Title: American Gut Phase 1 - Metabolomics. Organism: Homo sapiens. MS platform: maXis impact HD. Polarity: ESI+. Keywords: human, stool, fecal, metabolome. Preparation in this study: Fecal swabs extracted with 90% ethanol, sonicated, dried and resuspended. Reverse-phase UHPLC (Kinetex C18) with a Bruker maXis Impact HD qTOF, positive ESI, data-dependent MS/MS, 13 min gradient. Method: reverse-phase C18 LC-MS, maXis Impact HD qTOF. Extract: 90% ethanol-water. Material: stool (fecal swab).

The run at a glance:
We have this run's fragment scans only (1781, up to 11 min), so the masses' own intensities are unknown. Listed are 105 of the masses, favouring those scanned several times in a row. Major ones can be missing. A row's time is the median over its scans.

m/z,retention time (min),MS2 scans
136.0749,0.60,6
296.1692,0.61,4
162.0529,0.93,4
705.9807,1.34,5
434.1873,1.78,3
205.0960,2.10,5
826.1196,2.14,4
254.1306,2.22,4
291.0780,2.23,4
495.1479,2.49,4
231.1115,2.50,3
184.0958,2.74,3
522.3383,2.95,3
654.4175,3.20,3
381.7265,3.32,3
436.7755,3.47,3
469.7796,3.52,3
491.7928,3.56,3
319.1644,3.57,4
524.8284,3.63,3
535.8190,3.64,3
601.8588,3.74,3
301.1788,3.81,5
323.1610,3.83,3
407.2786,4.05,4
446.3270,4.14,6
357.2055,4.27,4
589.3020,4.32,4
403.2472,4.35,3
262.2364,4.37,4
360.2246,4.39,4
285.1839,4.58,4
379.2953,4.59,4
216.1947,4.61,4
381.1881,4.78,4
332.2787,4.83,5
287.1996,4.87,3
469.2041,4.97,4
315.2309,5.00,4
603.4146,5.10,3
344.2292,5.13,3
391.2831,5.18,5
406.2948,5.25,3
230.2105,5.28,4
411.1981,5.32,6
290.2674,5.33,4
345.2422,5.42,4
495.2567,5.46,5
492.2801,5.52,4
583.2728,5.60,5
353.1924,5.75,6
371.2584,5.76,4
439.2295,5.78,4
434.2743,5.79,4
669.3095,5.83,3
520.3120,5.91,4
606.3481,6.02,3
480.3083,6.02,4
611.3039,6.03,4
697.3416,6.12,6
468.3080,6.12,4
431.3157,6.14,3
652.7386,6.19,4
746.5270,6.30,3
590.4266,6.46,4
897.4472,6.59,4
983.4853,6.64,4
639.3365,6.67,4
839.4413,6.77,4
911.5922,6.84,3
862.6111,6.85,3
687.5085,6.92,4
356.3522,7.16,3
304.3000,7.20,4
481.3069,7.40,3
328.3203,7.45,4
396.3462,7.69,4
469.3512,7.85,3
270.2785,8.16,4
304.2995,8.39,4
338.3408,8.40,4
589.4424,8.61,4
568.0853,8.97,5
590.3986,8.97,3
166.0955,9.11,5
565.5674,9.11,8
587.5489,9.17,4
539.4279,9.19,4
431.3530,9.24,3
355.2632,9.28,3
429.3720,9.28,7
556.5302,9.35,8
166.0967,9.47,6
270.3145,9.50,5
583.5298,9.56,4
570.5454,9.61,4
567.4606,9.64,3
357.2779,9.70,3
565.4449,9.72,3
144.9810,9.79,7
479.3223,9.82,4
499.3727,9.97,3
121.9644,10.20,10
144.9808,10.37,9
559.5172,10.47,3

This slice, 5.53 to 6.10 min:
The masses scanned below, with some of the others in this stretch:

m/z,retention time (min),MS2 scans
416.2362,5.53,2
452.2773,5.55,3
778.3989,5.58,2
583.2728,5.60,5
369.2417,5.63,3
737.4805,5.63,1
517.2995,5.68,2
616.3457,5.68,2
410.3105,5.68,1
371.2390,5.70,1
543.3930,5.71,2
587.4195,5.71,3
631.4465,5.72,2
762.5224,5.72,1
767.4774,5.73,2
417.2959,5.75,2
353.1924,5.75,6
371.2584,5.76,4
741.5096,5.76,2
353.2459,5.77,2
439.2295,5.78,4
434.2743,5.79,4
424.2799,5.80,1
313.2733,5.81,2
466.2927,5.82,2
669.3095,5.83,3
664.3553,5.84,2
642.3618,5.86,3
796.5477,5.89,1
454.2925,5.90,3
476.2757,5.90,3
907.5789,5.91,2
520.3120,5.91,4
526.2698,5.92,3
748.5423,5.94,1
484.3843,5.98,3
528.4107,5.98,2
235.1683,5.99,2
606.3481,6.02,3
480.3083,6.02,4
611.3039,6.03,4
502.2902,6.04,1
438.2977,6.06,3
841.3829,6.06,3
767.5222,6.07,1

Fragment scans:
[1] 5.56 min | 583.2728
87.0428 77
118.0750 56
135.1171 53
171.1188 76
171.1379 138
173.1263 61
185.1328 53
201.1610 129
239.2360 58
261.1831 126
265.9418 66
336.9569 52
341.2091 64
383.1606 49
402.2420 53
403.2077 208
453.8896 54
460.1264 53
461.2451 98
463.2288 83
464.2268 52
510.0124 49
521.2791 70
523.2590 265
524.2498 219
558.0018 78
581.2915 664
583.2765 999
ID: Precursor loses C6H12O6 to 403.2077. Small ions: 171.1379 C10H19O2+, 87.0428 C4H7O2+.

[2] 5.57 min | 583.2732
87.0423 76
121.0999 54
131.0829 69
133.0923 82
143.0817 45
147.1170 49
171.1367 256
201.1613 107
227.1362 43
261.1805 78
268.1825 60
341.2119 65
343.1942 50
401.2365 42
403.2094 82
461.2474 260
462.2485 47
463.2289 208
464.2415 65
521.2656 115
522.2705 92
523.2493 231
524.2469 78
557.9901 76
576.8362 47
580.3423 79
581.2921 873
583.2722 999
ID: Ion formula probably C27H44NaO12+. A better scan would help confirm this.

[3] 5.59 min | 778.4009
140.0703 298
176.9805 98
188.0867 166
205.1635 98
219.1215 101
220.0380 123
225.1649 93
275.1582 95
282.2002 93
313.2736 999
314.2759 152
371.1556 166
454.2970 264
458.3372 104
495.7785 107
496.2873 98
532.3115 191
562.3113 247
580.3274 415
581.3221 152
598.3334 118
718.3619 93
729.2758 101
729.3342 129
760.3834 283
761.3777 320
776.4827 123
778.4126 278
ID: Ion formula probably C40H60NO14+.
Assigned peaks:
- 140.0703 = C7H10NO2+
- 219.1215 = C10H19O5+
- 313.2736 = C19H37O3+
- 371.1556 = C17H25NO8+•
- 454.2970 = C21H44NO9+
- 458.3372 = C32H44NO+
- 496.2873 = C26H42NO8+
- 532.3115 = C26H46NO10+
- 562.3113 = C31H46O9+•
- 580.3274 = C27H50NO12+
- 581.3221 = C38H45O5+
- 598.3334 = C34H48NO8+
- 760.3834 = C40H58NO13+ (H2O lost)

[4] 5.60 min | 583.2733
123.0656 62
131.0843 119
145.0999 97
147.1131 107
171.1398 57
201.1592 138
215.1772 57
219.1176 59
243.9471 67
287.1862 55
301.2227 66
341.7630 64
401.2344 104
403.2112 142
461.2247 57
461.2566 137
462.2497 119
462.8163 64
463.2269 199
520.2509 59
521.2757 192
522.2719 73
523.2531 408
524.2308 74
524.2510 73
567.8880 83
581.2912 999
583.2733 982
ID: Ion formula probably C27H44NaO12+. A better scan would help confirm this.

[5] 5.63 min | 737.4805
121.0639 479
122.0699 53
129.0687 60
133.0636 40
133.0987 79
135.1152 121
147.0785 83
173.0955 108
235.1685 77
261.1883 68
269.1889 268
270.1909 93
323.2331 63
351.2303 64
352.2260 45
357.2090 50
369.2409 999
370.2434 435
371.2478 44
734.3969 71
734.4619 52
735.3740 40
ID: Possibly a dimer of the ion at 369.2409. Small ions: 135.1152 C10H15+, 129.0687 C10H9+.

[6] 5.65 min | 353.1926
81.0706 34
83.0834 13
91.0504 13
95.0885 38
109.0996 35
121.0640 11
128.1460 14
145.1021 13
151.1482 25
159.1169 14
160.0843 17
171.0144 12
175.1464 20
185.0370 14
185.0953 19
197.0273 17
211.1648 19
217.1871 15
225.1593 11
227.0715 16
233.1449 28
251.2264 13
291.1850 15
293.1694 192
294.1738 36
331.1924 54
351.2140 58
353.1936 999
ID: Ion formula probably C17H30NaO6+.
Assigned peaks:
- 109.0996 = C8H13+
- 121.0640 = C8H9O+
- 151.1482 = C11H19+
- 159.1169 = C12H15+
- 175.1464 = C13H19+
- 185.0953 = C13H13O+
- 211.1648 = C11H24NaO2+
- 293.1694 = C15H26NaO4+ (C2H4O2 lost)
- 353.1936 = precursor

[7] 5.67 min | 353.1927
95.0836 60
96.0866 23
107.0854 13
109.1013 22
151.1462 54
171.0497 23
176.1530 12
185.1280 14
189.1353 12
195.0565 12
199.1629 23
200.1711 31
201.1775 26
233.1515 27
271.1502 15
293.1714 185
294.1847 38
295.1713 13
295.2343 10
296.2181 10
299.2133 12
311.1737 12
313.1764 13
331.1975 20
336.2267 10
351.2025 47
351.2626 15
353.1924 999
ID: Ion formula probably C17H30NaO6+.
Assigned peaks:
- 107.0854 = C8H11+
- 109.1013 = C8H13+
- 233.1515 = C15H21O2+
- 271.1502 = C12H24NaO5+ (C5H6O lost)
- 293.1714 = C15H26NaO4+ (C2H4O2 lost)
- 353.1924 = precursor

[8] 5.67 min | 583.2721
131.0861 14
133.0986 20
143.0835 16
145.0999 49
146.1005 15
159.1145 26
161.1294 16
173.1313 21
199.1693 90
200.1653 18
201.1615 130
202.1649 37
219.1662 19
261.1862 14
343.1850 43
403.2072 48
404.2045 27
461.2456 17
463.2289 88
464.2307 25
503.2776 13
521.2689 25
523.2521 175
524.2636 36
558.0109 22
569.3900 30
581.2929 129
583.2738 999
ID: Precursor loses C6H12O6 to 403.2072. Small ions: 173.1313 C13H17+, 145.0999 C11H13+.

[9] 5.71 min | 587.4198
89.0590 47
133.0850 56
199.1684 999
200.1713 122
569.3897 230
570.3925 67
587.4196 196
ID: Ranked ion formulas (unconfirmed): C38H55N2O3+, score 0.20; C30H59N4O5S+, score 0.08.

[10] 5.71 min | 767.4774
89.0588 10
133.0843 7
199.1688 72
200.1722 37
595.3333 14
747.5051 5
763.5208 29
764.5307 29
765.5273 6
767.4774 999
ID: [M+Na]+ of C36H72O15; best candidate, uncertain: CCCCCCCCCC(=O)OCCOCCOCCOCCOCCOCCOCCOCCOCCOCCOCCOCCOCCO.

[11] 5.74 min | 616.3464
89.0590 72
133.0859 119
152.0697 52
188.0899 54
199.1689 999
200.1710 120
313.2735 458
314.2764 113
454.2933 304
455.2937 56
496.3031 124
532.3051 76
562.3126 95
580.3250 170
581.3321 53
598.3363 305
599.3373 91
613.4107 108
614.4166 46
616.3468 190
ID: Ion formula probably C27H55NO12P+.
Chance of each structure for C27H54NO12P [M+H]+:
- CCCCCCCCCCCCCCCC(=O)OCC(O)COP(=O)(O)OCCNCC1(O)OCC(O)C(O)C1O (0.23)
- CCCCCCCCCCCCCCCC(=O)OC(CO)COP(=O)(O)OCCNCC1(O)OCC(O)C(O)C1O (0.06)
- something else (0.71)
Assigned peaks:
- 89.0590 = C4H9O2+
- 133.0859 = C6H13O3+
- 152.0697 = C8H10NO2+
- 188.0899 = C8H14NO4+
- 199.1689 = C12H23O2+
- 313.2735 = C19H37O3+
- 496.3031 = C23H47NO8P+
- 562.3126 = C27H49NO9P+ (3 H2O lost)
- 616.3468 = precursor

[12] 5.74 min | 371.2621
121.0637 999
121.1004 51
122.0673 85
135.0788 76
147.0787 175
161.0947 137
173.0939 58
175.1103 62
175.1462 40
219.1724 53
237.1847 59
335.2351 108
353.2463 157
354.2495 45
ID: Small ions: 121.1004 C9H13+. Ranked ion formulas (unconfirmed): C21H39O3S+, score 0.17.

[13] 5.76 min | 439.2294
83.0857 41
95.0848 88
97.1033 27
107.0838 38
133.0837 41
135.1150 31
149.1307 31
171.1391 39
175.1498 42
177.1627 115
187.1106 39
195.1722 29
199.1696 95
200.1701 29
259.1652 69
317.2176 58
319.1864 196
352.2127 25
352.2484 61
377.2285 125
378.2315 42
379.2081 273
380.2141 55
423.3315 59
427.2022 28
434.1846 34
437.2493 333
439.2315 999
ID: Precursor loses C2H4O2 to 379.2081, C6H12O6 to 259.1652. Small ions: 149.1307 C11H17+, 95.0848 C7H11+, 83.0857 C6H11+.

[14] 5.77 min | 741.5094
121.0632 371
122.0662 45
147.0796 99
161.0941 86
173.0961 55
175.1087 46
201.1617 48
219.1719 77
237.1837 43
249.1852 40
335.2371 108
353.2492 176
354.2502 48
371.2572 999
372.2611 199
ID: Composition C48H69O6+; not identified further. Class: Steroids and steroid derivatives.
Assigned peaks:
- 121.0632 = C8H9O+
- 147.0796 = C10H11O+
- 173.0961 = C12H13O+
- 201.1617 = C15H21+
- 219.1719 = C15H23O+
- 237.1837 = C15H25O2+
- 335.2371 = C24H31O+
- 371.2572 = C24H35O3+

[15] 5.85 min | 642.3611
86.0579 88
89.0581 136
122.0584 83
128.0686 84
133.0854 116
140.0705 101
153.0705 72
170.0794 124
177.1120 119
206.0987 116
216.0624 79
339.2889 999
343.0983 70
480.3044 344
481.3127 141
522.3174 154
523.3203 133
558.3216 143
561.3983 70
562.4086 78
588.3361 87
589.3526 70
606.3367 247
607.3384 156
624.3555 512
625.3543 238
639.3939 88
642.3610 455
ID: Precursor loses 2 H2O to 606.3367, C6H10O5 to 480.3044. Small ions: 140.0705 C7H10NO2+, 133.0854 C6H13O3+.

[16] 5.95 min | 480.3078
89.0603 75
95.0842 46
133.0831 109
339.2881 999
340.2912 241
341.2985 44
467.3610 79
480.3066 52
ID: lysophosphatidylethanolamine; LPE 18:1; C23H46NO7P; [M+H]+. The chain is known only by its carbons and double bonds.
Assigned peaks:
- 95.0842 = C7H11+
- 339.2881 = C21H39O3+
- 480.3066 = precursor

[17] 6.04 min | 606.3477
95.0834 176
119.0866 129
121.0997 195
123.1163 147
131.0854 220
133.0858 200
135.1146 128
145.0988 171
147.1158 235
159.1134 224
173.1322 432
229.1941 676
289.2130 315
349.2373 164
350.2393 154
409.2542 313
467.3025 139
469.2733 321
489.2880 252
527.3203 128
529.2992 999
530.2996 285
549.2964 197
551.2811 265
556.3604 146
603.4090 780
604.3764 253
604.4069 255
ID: Ion formula probably C29H52NO12+. A better scan would help confirm this.
Assigned peaks:
- 121.0997 = C9H13+
- 123.1163 = C9H15+
- 131.0854 = C10H11+
- 133.0858 = C6H13O3+
- 147.1158 = C11H15+
- 173.1322 = C13H17+
- 229.1941 = C17H25+
- 289.2130 = C19H29O2+
- 349.2373 = C21H33O4+
- 409.2542 = C23H37O6+
- 489.2880 = C21H45O12+
- 527.3203 = C28H47O9+ (CH5NO3 lost)
- 529.2992 = C27H45O10+ (C2H7NO2 lost)

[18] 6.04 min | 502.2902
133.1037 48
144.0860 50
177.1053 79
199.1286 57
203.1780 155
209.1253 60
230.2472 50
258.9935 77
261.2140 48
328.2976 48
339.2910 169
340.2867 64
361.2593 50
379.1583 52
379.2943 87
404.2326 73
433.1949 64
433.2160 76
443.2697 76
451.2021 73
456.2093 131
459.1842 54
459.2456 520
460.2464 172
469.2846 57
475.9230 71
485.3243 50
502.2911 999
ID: Appears at about the same time as scan 16, and together they fit one molecule, C23H46NO7P, as [M+H]+ there and [M+Na]+ here. Tentatively the lipid LPE 18:1 (C23H46NO7P, [M+Na]+).

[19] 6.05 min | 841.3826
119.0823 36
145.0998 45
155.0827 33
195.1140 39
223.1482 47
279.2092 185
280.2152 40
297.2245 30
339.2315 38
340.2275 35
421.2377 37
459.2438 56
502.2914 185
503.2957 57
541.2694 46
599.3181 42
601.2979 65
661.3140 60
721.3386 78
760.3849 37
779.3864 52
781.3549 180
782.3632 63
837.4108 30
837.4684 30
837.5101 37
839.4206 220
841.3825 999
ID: Ion formula probably C39H62NaO18+. This ion alone may not settle the call.
Assigned peaks:
- 145.0998 = C11H13+
- 223.1482 = C17H19+
- 279.2092 = C21H27+
- 339.2315 = C23H31O2+
- 421.2377 = C18H38NaO9+
- 459.2438 = C19H39O12+
- 502.2914 = C29H42O7+•
- 661.3140 = C33H50NaO12+
- 781.3549 = C37H58NaO16+ (C2H4O2 lost)
- 841.3825 = precursor

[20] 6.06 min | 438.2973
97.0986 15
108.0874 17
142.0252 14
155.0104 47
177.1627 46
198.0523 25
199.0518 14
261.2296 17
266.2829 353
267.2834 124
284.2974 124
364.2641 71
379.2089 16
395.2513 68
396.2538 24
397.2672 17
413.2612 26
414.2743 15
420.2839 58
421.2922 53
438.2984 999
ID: Probably LPE O-16:1, C21H44NO6P, as [M+H]+.
Assigned peaks:
- 142.0252 = C2H9NO4P+
- 155.0104 = C3H8O5P+
- 177.1627 = C13H21+
- 198.0523 = C5H13NO5P+
- 199.0518 = C9H12O3P+
- 266.2829 = C18H36N+
- 395.2513 = C19H40O6P+ (C2H5N lost)
- 397.2672 = C19H42O6P+ (C2H3N lost)
- 420.2839 = C21H43NO5P+ (H2O lost)
- 438.2984 = precursor

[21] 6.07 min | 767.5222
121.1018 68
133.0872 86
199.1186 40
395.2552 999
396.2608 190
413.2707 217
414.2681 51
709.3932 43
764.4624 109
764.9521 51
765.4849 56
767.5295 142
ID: Ion formula probably C48H72NaO6+.

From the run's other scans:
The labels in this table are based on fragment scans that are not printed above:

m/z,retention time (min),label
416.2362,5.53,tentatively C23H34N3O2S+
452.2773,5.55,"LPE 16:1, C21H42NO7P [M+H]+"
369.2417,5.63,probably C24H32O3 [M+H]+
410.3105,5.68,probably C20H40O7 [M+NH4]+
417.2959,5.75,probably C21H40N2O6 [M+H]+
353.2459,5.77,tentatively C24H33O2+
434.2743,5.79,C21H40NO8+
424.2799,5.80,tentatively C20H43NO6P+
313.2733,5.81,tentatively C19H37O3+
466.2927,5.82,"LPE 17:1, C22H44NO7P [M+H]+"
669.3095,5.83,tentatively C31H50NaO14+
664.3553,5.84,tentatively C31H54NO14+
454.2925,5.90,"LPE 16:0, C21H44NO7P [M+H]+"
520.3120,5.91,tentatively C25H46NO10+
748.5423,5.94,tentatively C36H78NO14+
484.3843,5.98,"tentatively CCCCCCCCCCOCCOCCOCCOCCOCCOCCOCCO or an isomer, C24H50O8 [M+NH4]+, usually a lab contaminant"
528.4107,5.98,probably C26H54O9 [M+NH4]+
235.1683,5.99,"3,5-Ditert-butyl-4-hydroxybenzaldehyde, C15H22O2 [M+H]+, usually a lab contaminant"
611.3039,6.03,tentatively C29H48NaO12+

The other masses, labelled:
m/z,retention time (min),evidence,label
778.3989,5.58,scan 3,tentatively C40H60NO14+
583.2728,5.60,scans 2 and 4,tentatively C27H44NaO12+
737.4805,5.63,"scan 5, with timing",probably [2M+H]+ of the molecule that gives 369.2417 (C24H32O3)
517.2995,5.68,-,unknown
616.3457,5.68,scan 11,tentatively C27H55NO12P+
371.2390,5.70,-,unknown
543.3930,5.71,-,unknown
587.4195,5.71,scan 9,unknown
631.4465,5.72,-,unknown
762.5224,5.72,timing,"probably [M+NH4]+ of the molecule that gives 767.4774 (C36H72O15), usually a lab contaminant"
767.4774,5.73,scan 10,"tentatively CCCCCCCCCC(=O)OCCOCCOCCOCCOCCOCCOCCOCCOCCOCCOCCOCCOCCO, C36H72O15 [M+Na]+, usually a lab contaminant"
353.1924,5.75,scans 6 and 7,tentatively C17H30NaO6+
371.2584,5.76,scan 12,unknown
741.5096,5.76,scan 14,C48H69O6+
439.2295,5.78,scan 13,unknown
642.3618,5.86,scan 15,unknown
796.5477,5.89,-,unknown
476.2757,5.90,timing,probably [M+Na]+ of the molecule that gives 454.2925 (LPE 16:0)
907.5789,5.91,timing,probably [2M+H]+ of the molecule that gives 454.2925 (LPE 16:0)
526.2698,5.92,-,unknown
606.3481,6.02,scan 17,tentatively C29H52NO12+
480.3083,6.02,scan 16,"LPE 18:1, C23H46NO7P [M+H]+"
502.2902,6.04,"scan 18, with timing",probably [M+Na]+ of the molecule that gives 480.3083 (LPE 18:1)
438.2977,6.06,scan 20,"likely LPE O-16:1, C21H44NO6P [M+H]+"
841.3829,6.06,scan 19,tentatively C39H62NaO18+
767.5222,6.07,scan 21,tentatively C48H72NaO6+

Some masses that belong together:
- At 5.63 min, 2 masses probably come from one molecule, C24H32O3: 369.2417 [M+H]+ and 737.4805 [2M+H]+.
- At 5.73 min, 2 masses probably come from one molecule, tentatively CCCCCCCCCC(=O)OCCOCCOCCOCCOCCOCCOCCOCCOCCOCCOCCOCCOCCO (C36H72O15), usually a lab contaminant: 767.4774 [M+Na]+ and 762.5224 [M+NH4]+.
- At 5.90 min, 3 masses probably come from one molecule, LPE 16:0 (C21H44NO7P): 454.2925 [M+H]+, 476.2757 [M+Na]+ and 907.5789 [2M+H]+.
- At 6.02 min, 2 masses probably come from one molecule, LPE 18:1 (C23H46NO7P): 480.3083 [M+H]+ and 502.2902 [M+Na]+.